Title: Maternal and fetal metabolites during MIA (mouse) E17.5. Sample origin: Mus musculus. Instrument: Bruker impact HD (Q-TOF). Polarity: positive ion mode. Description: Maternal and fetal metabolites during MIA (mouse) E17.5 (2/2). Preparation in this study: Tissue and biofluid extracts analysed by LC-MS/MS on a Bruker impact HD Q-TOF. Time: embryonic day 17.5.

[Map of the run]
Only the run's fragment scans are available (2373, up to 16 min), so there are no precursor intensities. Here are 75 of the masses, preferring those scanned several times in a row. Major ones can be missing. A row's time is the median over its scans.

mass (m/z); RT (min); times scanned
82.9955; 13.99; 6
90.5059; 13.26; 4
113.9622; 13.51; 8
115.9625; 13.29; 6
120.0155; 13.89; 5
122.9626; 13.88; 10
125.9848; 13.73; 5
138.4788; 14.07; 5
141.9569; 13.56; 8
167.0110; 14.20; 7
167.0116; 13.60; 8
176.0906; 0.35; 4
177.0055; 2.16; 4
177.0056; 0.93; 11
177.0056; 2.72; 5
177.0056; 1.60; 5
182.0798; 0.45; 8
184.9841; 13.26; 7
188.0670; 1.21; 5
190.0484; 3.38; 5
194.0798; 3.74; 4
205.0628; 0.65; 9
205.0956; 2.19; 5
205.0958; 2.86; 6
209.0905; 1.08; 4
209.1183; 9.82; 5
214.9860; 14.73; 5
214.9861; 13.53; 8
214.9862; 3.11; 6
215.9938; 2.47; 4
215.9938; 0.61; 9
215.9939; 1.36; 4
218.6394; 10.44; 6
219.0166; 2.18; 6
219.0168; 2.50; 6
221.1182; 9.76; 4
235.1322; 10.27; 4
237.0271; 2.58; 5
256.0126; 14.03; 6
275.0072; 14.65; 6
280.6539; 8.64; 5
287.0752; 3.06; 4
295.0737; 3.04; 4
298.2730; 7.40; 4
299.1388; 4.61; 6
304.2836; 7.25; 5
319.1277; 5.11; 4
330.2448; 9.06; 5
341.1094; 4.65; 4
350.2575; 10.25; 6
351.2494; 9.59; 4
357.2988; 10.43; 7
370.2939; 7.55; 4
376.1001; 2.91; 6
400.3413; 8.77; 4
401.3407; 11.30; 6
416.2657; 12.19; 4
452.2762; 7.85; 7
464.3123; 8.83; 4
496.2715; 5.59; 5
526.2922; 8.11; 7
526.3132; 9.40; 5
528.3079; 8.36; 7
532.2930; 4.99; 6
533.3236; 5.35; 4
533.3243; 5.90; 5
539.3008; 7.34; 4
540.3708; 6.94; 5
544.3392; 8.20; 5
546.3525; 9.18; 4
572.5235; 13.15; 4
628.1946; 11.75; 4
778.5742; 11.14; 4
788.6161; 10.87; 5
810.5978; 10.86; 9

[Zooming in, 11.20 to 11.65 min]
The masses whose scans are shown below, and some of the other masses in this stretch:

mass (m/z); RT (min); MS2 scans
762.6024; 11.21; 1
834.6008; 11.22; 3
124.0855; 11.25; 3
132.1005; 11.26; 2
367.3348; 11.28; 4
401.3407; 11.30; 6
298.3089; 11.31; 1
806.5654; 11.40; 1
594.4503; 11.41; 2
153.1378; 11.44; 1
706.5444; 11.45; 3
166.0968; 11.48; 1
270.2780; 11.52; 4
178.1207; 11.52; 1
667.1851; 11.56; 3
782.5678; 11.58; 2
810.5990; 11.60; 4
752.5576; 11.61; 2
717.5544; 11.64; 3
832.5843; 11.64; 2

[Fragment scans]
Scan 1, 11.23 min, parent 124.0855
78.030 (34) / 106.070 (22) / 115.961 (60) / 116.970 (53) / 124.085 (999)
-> Tentative composition C6H10N3+. This scan alone may not settle the call.

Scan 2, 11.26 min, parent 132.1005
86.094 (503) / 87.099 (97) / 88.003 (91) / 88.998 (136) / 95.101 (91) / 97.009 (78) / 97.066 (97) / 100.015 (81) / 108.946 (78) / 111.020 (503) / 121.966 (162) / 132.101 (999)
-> The ion is C6H14NO2+. This scan alone may not settle the call.

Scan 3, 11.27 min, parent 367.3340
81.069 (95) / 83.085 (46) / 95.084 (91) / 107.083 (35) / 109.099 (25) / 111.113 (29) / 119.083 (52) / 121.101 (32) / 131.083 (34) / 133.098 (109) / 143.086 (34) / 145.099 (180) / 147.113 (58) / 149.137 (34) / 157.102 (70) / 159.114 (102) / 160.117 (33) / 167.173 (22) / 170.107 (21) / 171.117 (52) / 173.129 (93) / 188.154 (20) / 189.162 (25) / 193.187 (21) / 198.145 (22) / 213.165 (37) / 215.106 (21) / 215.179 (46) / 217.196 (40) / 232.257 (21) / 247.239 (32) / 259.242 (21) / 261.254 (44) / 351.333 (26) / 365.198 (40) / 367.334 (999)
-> The ion is C27H43+.

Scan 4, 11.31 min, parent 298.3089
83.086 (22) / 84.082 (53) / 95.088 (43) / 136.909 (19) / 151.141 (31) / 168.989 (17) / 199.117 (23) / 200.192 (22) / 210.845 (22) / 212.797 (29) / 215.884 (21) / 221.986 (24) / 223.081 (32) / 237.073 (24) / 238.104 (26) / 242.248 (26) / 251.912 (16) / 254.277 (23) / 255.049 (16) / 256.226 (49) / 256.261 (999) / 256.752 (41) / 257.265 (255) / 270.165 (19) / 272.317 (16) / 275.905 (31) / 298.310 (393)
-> Tentative composition C19H40NO+. This scan alone may not settle the call.
Ranked candidates for C19H39NO [M+H]+: 0.37 Tridemorph, CCCCCCCCCCCCCN1CC(C)OC(C)C1; 0.63 none of these
Annotated peaks: m/z 298.310 precursor; m/z 256.261 C16H34NO+ (loss of C3H6)

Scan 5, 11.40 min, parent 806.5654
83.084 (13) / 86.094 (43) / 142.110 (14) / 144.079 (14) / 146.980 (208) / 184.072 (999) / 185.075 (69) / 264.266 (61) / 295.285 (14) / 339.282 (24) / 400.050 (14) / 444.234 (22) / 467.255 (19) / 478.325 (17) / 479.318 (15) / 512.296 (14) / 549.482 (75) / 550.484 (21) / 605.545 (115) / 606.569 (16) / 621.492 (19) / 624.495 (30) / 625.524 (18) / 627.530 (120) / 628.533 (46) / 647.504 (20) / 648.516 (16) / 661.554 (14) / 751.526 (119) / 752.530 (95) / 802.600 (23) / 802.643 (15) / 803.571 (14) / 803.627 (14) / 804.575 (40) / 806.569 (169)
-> C46H81NO8P+; most likely C46H80NO8P as [M+H]+. No structure assigned. Likely class: Glycerophospholipids.
Annotated peaks: m/z 806.569 precursor; m/z 752.530 C46H75NO5P+ (loss of 3 H2O); m/z 751.526 C43H76O8P+ (loss of C3H5N); m/z 627.530 C41H71O4+; m/z 605.545 C39H73O4+; m/z 549.482 C35H65O4+; m/z 264.266 C18H34N+; m/z 184.072 C5H15NO4P+

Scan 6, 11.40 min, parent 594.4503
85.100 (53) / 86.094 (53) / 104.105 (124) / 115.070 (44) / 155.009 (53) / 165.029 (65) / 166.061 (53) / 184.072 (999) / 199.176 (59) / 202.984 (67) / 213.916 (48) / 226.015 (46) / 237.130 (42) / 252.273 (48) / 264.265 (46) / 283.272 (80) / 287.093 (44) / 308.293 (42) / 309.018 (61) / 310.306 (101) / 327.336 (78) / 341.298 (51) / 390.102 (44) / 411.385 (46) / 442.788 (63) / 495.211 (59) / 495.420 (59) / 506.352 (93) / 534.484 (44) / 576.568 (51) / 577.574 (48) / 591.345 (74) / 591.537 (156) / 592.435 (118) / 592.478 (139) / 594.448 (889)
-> [M+H]+ of LPC 23:0, C31H64NO7P (rule-based lipid annotation).
Annotated peaks: m/z 594.448 precursor; m/z 310.306 C20H40NO+; m/z 308.293 C20H38NO+; m/z 264.265 C18H34N+; m/z 184.072 C5H15NO4P+; m/z 166.061 C5H13NO3P+; m/z 165.029 C5H10O4P+; m/z 155.009 C3H8O5P+; m/z 85.100 C6H13+

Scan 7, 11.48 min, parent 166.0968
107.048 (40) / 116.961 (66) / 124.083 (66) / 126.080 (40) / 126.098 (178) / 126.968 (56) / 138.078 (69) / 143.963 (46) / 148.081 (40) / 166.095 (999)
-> Tentative composition C8H12N3O+. This scan alone may not settle the call.

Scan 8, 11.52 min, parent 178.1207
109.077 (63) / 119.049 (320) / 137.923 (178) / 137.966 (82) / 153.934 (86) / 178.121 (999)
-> Tentative composition C11H16NO+. This scan alone may not settle the call.

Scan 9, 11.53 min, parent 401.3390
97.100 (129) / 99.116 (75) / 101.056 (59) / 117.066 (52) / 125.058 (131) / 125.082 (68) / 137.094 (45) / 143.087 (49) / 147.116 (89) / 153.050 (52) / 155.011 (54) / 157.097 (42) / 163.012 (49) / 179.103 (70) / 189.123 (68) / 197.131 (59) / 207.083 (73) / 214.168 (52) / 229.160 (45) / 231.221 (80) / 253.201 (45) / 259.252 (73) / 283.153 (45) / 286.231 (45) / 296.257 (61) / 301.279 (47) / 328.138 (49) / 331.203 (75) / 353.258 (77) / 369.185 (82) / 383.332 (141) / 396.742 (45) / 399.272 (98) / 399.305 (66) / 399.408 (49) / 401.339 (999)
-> Tentative composition C27H45O2+.

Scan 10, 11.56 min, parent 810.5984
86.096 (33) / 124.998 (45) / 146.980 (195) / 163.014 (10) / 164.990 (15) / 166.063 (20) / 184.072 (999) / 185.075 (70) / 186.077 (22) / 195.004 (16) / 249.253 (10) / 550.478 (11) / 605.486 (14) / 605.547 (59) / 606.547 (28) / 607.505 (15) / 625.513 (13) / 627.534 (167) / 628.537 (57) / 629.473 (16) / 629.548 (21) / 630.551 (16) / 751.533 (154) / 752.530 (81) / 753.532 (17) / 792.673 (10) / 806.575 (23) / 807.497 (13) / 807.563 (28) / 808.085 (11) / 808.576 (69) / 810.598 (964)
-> The ion is C44H86NNaO8P+. Likely class: Glycerophospholipids.
Annotated peaks: m/z 810.598 precursor; m/z 627.534 C41H71O4+; m/z 146.980 C2H5NaO4P+

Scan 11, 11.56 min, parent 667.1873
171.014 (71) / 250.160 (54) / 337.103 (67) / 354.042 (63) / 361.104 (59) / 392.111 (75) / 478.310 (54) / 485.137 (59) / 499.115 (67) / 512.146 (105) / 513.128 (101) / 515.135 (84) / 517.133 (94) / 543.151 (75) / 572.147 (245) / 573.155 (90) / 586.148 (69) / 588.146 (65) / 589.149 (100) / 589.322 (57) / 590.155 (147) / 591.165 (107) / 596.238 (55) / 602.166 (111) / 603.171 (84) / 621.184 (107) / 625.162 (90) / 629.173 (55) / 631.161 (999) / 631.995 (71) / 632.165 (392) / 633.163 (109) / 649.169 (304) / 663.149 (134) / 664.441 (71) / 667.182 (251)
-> Tentative composition C30H35O17+.
Annotated peaks: m/z 667.182 precursor; m/z 649.169 C30H33O16+ (loss of H2O); m/z 631.161 C30H31O15+ (loss of 2 H2O); m/z 603.171 C29H31O14+ (loss of CH2O2 + H2O); m/z 591.165 C28H31O14+ (loss of C2H4O3); m/z 590.155 C28H30O14+•; m/z 589.149 C28H29O14+ (loss of C2H6O3); m/z 573.155 C28H29O13+ (loss of C2H6O4); m/z 572.147 C28H28O13+•; m/z 515.135 C22H27O14+; m/z 512.146 C23H28O13+•; m/z 485.137 C25H25O10+; m/z 361.104 C22H17O5+; m/z 337.103 C20H17O5+

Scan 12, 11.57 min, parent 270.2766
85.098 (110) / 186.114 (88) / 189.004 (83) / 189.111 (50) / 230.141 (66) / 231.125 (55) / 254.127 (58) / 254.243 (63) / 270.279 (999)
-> Tentative composition C17H36NO+. This scan alone may not settle the call.

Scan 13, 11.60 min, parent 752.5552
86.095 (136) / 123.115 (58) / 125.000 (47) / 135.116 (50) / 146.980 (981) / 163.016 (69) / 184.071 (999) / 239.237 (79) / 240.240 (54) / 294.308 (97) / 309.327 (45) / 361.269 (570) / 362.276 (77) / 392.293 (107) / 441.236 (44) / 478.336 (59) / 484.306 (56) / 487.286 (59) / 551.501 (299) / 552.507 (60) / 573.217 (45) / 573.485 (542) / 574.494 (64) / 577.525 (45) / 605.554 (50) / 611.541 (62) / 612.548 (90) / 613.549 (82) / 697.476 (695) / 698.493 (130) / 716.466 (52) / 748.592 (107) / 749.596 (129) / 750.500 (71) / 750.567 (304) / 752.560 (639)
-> Low-mass fragments fit 135.116 C10H15+, 86.095 C5H12N+.

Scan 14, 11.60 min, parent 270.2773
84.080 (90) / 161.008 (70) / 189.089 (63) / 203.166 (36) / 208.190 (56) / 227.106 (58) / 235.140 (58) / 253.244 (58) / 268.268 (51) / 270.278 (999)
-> Tentative composition C17H36NO+. This scan alone may not settle the call.

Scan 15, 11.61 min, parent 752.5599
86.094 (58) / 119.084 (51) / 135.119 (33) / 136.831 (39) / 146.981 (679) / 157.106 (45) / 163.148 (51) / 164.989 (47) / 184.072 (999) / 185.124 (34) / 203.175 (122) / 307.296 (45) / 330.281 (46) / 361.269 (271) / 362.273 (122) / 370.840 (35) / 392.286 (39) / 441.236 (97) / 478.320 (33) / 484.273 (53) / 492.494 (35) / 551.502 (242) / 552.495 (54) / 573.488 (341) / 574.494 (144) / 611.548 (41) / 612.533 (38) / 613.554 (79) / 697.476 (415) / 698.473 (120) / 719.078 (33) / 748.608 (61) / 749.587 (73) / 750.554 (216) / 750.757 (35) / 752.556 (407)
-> Tentative composition C43H79NO7P+.
Annotated peaks: m/z 752.556 precursor; m/z 613.554 C41H73O3+; m/z 611.548 C38H76O3P+; m/z 552.495 C34H66NO4+; m/z 441.236 C23H38O6P+; m/z 361.269 C23H37O3+; m/z 307.296 C21H39O+; m/z 184.072 C5H15NO4P+; m/z 163.148 C12H19+; m/z 119.084 C9H11+; m/z 86.094 C5H12N+

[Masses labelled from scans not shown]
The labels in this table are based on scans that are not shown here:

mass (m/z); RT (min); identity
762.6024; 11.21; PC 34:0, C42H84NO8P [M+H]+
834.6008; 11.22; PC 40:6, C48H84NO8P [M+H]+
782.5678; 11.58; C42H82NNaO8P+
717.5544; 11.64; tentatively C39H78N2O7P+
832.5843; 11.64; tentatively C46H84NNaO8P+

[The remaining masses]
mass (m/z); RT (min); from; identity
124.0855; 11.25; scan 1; tentatively C6H10N3+
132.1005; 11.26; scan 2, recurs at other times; probably C6H14NO2+ (perhaps background, or a peak's tail)
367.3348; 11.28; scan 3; probably C27H43+
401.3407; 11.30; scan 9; tentatively C27H45O2+
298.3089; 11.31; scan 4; tentatively C19H40NO+
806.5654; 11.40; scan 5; probably C46H80NO8P [M+H]+
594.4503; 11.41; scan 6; LPC 23:0, C31H64NO7P [M+H]+
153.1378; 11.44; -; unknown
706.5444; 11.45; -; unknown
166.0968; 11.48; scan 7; tentatively C8H12N3O+
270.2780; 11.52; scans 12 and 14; tentatively C17H36NO+
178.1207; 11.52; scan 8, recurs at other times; tentatively C11H16NO+ (perhaps background, or a peak's tail)
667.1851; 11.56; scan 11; tentatively C30H35O17+
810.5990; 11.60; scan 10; C44H86NNaO8P+
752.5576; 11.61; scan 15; tentatively C43H79NO7P+